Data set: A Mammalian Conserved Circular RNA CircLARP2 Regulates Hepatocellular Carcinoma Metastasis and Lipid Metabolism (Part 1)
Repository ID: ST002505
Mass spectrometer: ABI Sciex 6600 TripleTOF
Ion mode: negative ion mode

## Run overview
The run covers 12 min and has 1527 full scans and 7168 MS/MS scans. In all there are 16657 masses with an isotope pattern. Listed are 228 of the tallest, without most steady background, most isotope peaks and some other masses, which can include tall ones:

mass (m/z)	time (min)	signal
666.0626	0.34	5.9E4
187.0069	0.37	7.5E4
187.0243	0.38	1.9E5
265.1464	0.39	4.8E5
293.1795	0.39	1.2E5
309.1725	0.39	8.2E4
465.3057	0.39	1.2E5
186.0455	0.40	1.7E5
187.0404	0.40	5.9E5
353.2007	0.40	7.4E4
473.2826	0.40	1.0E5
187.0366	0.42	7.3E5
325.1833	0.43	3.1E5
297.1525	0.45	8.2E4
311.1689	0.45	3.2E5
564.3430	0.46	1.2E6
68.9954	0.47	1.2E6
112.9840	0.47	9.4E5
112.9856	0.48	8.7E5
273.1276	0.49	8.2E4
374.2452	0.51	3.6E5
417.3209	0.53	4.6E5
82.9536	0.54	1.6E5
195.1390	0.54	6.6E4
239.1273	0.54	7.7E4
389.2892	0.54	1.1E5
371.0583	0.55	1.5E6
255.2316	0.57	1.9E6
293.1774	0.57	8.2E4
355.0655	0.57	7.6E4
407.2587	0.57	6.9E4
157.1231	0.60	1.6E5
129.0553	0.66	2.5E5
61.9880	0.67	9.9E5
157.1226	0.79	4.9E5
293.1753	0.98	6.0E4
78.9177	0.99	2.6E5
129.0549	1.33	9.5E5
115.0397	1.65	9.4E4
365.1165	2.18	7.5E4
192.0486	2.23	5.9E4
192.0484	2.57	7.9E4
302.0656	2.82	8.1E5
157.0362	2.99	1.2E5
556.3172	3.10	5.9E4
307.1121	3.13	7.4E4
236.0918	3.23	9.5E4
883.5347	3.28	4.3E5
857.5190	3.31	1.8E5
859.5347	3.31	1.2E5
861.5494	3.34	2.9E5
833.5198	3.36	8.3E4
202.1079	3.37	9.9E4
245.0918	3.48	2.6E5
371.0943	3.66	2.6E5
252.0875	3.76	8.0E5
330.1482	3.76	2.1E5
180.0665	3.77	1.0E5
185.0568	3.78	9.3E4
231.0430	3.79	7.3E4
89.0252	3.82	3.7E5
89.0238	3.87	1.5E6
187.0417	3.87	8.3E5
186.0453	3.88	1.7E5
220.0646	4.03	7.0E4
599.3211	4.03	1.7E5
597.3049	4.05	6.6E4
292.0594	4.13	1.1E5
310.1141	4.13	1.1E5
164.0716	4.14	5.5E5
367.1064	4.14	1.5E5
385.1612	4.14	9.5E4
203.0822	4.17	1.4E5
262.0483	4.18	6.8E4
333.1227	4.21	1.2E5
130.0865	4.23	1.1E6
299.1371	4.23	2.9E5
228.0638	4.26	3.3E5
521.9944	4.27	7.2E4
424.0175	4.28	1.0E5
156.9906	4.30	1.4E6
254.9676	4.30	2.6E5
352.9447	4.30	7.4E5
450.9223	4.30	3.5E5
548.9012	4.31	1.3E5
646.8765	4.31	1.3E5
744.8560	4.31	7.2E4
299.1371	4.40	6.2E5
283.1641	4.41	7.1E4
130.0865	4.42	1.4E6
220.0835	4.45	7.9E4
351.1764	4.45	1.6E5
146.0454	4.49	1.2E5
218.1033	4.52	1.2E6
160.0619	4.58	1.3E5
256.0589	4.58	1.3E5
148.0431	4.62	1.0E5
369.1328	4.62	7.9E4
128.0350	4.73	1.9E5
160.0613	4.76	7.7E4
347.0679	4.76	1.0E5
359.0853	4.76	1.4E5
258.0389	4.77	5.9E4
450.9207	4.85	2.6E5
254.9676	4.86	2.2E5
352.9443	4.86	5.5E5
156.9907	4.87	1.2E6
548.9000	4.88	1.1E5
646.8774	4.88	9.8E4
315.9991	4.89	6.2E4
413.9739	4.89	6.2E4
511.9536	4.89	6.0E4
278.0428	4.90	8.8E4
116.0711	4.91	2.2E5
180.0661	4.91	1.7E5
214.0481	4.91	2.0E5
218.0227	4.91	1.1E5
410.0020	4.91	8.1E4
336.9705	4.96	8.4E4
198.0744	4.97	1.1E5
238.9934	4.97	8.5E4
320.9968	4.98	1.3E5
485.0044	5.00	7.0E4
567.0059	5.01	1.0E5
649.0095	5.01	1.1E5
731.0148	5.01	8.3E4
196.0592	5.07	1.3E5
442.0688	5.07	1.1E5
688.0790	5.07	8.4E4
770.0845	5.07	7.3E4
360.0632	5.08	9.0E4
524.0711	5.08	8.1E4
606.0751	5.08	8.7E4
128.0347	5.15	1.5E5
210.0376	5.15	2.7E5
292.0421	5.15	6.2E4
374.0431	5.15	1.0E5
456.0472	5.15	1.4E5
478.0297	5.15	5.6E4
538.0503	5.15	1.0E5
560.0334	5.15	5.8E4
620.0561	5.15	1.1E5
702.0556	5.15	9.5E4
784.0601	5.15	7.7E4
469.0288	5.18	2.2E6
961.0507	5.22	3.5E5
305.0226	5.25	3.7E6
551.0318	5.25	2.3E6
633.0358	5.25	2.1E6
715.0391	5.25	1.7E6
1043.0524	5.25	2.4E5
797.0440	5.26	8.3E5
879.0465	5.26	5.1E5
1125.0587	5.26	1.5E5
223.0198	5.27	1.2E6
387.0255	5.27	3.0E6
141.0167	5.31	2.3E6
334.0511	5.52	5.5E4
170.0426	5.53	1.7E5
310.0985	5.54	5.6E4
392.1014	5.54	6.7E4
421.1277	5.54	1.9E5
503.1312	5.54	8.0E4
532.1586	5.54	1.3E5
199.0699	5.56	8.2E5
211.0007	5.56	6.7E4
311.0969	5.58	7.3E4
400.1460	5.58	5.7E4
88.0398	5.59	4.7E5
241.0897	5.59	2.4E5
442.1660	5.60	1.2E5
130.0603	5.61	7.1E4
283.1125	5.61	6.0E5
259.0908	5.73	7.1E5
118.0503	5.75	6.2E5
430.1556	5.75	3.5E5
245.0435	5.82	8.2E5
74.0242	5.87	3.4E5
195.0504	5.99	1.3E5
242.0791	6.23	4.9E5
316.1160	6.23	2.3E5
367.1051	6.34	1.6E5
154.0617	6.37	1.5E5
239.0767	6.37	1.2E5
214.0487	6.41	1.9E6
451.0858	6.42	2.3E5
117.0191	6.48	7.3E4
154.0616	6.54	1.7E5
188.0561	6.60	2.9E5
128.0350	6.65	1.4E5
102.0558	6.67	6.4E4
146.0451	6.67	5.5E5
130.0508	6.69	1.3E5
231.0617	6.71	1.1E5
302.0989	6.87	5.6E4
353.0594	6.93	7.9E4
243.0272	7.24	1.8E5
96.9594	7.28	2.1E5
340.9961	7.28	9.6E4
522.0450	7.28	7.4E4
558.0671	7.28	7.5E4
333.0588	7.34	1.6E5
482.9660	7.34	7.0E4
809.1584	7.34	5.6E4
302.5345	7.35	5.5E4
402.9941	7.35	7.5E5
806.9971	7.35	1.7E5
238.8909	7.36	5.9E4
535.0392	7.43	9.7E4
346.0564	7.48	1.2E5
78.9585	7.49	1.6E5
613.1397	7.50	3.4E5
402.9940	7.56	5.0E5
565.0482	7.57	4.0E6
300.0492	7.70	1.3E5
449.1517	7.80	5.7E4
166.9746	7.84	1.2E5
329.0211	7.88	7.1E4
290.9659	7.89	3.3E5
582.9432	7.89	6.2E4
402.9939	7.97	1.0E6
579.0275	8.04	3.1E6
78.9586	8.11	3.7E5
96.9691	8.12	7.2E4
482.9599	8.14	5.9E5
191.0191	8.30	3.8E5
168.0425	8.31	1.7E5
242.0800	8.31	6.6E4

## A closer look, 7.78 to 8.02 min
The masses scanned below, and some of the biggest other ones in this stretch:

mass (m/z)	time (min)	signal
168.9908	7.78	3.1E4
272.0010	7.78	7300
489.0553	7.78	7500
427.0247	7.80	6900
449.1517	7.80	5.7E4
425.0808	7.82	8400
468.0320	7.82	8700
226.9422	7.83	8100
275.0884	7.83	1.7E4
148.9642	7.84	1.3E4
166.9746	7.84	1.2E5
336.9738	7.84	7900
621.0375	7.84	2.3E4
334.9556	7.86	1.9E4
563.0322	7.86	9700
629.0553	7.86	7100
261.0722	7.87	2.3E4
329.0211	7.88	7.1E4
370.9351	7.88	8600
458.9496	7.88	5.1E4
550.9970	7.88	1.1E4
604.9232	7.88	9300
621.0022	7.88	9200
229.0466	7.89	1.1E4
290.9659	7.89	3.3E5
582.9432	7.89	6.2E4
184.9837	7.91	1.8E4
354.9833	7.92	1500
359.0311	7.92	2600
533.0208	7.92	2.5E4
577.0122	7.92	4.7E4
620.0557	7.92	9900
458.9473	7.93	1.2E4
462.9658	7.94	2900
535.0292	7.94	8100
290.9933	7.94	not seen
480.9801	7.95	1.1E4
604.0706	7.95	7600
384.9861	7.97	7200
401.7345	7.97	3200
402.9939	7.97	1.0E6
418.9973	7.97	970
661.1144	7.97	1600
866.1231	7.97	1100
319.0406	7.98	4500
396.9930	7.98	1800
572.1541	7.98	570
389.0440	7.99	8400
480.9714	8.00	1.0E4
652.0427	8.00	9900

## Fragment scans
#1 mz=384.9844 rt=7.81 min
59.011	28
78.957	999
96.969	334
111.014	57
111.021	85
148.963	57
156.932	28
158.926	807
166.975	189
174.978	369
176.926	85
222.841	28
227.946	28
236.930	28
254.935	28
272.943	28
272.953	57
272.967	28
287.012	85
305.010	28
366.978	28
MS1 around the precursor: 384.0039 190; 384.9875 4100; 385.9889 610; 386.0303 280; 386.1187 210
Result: Ion C9H11N2O11P2-, likely [M-H]- of C9H12N2O11P2; structure open. Much of the strong signal is not assigned to this ion.

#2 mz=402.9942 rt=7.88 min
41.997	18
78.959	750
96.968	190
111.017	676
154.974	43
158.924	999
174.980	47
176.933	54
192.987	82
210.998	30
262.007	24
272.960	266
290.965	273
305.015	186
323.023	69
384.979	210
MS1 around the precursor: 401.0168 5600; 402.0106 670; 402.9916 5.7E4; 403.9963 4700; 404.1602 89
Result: [M-H]- of Uridine 5'-diphosphate (C9H14N2O12P2); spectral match. O=c1ccn(C2OC(COP(=O)(O)OP(=O)(O)O)C(O)C2O)c(=O)[nH]1. Compound class: Pyrimidine nucleotides.
Annotated peaks: m/z 174.980 C5H4O5P- | m/z 78.959 O3P- metaphosphate

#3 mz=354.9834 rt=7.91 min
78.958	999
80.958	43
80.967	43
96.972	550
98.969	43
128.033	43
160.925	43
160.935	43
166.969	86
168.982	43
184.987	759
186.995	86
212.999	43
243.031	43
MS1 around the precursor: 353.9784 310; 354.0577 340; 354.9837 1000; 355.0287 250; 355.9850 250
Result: Tentative formulas, best first: C10H12ClN2O6S2- 0.14.

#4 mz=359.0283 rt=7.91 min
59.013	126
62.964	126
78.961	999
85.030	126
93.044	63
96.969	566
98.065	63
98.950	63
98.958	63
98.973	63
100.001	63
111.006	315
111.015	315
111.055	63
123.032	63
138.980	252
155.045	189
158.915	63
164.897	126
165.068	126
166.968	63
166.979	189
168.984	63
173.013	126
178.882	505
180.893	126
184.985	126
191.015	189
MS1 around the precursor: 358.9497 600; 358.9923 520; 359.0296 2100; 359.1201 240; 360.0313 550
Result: Likely inorganic or metal-containing ion. A better scan would help confirm this.

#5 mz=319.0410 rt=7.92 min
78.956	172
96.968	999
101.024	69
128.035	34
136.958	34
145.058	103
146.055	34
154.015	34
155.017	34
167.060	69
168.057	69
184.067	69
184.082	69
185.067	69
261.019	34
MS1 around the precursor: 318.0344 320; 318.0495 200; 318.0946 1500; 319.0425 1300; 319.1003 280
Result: Ion formula C8H16O11P-; adduct and structure open. A better scan would help confirm this. Much of the strong signal is not assigned to this ion.

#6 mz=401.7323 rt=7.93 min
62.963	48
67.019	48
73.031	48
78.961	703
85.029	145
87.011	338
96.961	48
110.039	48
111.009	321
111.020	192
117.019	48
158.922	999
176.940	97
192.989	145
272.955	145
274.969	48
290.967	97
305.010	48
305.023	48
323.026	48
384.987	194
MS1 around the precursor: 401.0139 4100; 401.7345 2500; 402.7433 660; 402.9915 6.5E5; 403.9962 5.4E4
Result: Likely inorganic or metal-containing ion. A better scan would help confirm this.

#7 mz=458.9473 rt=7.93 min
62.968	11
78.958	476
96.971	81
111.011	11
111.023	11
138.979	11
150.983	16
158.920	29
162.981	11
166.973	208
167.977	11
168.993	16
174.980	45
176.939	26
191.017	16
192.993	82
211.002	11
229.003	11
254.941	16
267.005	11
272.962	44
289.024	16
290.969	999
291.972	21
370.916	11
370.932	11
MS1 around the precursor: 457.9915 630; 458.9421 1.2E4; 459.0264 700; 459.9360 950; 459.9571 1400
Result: Likely inorganic or metal-containing ion.

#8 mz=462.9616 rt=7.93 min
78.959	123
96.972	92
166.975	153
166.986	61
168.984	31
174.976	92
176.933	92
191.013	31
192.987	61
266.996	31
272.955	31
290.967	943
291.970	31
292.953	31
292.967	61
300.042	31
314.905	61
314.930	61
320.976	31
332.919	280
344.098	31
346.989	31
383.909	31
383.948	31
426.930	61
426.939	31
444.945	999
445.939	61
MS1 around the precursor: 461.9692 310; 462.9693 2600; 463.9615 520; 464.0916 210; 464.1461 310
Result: Likely inorganic or metal-containing ion.

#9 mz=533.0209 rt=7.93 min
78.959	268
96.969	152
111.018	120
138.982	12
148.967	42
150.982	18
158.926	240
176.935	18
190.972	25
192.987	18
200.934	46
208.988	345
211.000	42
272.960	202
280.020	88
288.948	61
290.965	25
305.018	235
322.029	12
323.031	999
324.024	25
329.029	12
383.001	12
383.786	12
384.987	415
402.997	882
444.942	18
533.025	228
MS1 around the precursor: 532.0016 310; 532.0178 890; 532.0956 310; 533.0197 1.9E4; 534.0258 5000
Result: Ion C14H19N2O16P2-, likely [M-H]- of C14H20N2O16P2; structure open. Class: Pyrimidine nucleotides.
Annotated peaks: m/z 533.025 precursor | m/z 402.997 C9H13N2O12P2- (C5H6O4 lost) | m/z 208.988 C4H7N2O4P2- | m/z 200.934 C2H3O7P2- | m/z 96.969 H2O4P- | m/z 78.959 O3P-
Structure candidates for C14H20N2O16P2 [M-H]-, most likely first: UDP-Ara4O, O=C1COC(OP(=O)(O)OP(=O)(O)OCC2OC(n3ccc(=O)[nH]c3=O)C(O)C2O)C(O)C1O 0.18 | other 0.82

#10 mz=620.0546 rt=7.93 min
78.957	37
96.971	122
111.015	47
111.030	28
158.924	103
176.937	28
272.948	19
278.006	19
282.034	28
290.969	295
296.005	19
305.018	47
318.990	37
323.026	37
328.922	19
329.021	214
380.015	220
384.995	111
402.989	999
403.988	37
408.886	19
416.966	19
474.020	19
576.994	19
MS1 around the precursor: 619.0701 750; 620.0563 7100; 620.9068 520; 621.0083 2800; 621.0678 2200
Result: Tentatively CC(=O)NC1C(OP(=O)(O)OP(=O)(O)OCC2OC(n3ccc(=O)[nH]c3=O)C(O)C2O)OC(C(=O)O)C(O)C1O (C17H25N3O18P2, [M-H]-). A better scan would help confirm this.
Annotated peaks: m/z 96.971 H2O4P-
Structure candidates for C17H25N3O18P2 [M-H]-, most likely first: CC(=O)NC1C(OP(=O)(O)OP(=O)(O)OCC2OC(n3ccc(=O)[nH]c3=O)C(O)C2O)OC(C(=O)O)C(O)C1O 0.60 | CC(=O)NC1C(O)OC(C(=O)OP(=O)(O)OP(=O)(O)OCC2OC(n3ccc(=O)[nH]c3=O)C(O)C2O)C(O)C1O 0.06 | COP(=O)(OC1OC(n2ccc(=O)[nH]c2=O)C(O)C1O)OP(=O)(O)OC(=O)C1OC(O)C(NC(C)=O)C(O)C1O 0.03 | other 0.31

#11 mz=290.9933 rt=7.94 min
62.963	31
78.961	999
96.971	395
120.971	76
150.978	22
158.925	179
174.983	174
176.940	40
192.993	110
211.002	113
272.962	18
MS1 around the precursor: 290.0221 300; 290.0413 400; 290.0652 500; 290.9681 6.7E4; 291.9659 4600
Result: Likely inorganic or metal-containing ion.

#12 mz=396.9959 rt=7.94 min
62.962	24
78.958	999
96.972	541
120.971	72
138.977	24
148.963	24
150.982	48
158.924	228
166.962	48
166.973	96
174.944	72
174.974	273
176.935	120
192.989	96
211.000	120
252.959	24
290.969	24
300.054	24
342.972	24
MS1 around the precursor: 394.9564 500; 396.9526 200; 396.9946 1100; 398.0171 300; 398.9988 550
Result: Likely inorganic or metal-containing ion.

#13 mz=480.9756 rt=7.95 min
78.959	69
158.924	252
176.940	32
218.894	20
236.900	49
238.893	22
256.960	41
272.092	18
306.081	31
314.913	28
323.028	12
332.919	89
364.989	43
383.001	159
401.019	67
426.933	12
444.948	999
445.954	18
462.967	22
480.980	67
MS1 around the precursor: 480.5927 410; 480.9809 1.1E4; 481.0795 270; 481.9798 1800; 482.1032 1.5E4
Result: Likely inorganic or metal-containing ion.

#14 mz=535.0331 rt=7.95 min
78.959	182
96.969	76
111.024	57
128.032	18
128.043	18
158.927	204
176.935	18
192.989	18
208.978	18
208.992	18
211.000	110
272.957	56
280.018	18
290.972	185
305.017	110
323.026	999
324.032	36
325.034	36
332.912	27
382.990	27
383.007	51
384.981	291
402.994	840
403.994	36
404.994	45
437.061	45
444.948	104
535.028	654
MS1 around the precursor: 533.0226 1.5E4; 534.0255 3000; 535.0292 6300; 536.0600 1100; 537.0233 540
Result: Ion formula probably C14H19N2O16P2-. What was isolated is the M+2 isotope of that ion.

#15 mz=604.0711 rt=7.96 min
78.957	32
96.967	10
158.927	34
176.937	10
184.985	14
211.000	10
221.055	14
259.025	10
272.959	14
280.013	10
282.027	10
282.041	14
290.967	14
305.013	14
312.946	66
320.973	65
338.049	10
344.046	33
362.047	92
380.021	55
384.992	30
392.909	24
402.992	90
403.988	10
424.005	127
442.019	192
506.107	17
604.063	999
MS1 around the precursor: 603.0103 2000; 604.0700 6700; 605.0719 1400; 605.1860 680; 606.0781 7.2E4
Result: Neutral losses: C6H10O5 to 442.019, C6H12O6 to 424.005. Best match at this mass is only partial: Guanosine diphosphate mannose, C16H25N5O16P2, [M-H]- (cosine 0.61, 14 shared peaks).

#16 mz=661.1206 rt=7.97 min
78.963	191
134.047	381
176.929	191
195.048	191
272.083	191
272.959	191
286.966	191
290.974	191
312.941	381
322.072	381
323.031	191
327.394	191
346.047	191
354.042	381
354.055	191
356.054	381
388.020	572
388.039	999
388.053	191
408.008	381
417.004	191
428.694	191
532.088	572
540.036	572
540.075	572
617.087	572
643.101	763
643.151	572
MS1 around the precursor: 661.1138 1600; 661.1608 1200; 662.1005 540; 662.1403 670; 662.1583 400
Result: Unknown.

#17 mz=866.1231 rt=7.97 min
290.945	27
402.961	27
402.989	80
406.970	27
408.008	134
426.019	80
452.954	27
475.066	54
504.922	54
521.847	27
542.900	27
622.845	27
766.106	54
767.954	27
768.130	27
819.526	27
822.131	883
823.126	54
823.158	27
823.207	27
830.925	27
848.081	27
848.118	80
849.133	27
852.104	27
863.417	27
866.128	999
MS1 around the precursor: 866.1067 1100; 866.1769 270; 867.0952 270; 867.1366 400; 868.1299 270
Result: [M-H]- of C25H40N7O19P3S, probably Methylmalonyl-CoA, CC(C(=O)O)C(=O)SCCNC(=O)CCNC(=O)C(O)C(C)(C)COP(=O)(O)OP(=O)(O)OCC1OC(n2cnc3c(N)ncnc32)C(O)C1OP(=O)(O)O. Class: Fatty Acyls.
Annotated peaks: m/z 866.128 precursor | m/z 848.118 C25H37N7O18P3S- (H2O lost) | m/z 822.131 C24H39N7O17P3S- (CO2 lost)
Structure candidates for C25H40N7O19P3S [M-H]-, most likely first: Methylmalonyl-CoA, CC(C(=O)O)C(=O)SCCNC(=O)CCNC(=O)C(O)C(C)(C)COP(=O)(O)OP(=O)(O)OCC1OC(n2cnc3c(N)ncnc32)C(O)C1OP(=O)(O)O 0.83 | other 0.17

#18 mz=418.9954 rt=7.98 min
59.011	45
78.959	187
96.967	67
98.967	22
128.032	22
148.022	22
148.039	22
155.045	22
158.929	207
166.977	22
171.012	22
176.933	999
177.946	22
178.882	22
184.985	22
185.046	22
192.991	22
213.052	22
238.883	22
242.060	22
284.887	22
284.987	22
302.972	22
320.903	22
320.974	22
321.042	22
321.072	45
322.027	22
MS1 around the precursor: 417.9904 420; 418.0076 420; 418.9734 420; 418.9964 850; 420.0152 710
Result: Likely inorganic or metal-containing ion.

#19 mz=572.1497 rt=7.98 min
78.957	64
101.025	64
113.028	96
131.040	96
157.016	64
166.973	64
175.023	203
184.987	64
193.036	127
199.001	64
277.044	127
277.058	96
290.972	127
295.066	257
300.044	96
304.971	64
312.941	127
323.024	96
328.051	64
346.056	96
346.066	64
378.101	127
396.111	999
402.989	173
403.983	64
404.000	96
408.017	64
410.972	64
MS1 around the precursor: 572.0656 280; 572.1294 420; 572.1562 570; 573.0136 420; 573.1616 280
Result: Ion formula probably C20H30NO18-.
Annotated peaks: m/z 328.051 C9H14NO12- | m/z 323.024 C10H11O12- | m/z 295.066 C10H15O10- | m/z 193.036 C6H9O7- | m/z 101.025 C4H5O3-
Structure candidates for C20H31NO18 [M-H]-, most likely first: beta-GlcpA-(1->4)-GlcpNAc-(1->4)-GlcpA, CC(=O)NC1C(OC2C(C(=O)O)OC(O)C(O)C2O)OC(CO)C(OC2OC(C(=O)O)C(O)C(O)C2O)C1O 0.31 | CC(=O)NC1C(OC2C(C(=O)O)OC(O)C(O)C2O)OC(CO)C(O)C1OC1OC(C(=O)O)C(O)C(O)C1O 0.10 | CC(=O)NC1C(OC2C(O)C(O)OC(C(=O)O)C2O)OC(CO)C(OC2OC(C(=O)O)C(O)C(O)C2O)C1O 0.05 | other 0.54

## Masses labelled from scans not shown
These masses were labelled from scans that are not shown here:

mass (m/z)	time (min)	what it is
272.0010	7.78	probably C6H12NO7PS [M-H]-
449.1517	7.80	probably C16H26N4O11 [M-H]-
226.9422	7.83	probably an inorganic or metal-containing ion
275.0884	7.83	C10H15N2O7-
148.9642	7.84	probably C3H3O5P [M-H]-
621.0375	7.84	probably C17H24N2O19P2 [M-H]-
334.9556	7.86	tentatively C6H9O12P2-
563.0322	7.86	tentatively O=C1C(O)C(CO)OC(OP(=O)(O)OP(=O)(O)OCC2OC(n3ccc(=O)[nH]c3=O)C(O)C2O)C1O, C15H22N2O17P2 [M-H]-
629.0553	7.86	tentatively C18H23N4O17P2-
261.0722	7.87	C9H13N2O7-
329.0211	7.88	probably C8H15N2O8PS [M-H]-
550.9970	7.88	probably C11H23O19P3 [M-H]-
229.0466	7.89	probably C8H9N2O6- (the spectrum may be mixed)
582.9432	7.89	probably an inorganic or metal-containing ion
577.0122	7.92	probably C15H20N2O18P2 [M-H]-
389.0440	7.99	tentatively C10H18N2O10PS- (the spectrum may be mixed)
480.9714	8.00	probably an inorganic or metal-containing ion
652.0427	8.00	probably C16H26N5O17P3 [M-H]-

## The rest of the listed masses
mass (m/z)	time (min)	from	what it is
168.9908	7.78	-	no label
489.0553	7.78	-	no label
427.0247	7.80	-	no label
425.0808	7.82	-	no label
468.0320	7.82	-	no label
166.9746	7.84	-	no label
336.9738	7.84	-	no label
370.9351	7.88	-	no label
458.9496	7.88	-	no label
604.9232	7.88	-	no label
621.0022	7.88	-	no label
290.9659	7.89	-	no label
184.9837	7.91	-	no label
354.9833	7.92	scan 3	no label
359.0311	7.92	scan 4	probably an inorganic or metal-containing ion
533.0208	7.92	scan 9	probably C14H20N2O16P2 [M-H]-
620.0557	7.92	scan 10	tentatively CC(=O)NC1C(OP(=O)(O)OP(=O)(O)OCC2OC(n3ccc(=O)[nH]c3=O)C(O)C2O)OC(C(=O)O)C(O)C1O, C17H25N3O18P2 [M-H]-
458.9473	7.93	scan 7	probably an inorganic or metal-containing ion
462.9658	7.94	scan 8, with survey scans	probably an isotope peak of 460.9647
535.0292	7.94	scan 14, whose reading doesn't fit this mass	no label
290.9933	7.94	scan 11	probably an inorganic or metal-containing ion (not in the survey scan, so doubtful)
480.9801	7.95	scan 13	probably an inorganic or metal-containing ion
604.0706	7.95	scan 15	no label
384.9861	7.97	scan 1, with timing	probably [M-H-H2O]- of the molecule that gives 402.9939 (putatively Uridine 5'-diphosphate)
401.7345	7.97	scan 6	probably an inorganic or metal-containing ion
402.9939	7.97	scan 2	putatively Uridine 5'-diphosphate, C9H14N2O12P2 [M-H]-
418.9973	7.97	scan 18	probably an inorganic or metal-containing ion
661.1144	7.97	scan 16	no label
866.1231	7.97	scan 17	likely Methylmalonyl-CoA, C25H40N7O19P3S [M-H]-
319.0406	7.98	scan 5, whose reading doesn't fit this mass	no label
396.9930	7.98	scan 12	probably an inorganic or metal-containing ion
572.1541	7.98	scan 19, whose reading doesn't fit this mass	no label

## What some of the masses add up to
- At 7.97 min, 2 masses probably come from one molecule, putatively Uridine 5'-diphosphate (C9H14N2O12P2): 402.9939 [M-H]- and 384.9861 [M-H-H2O]-.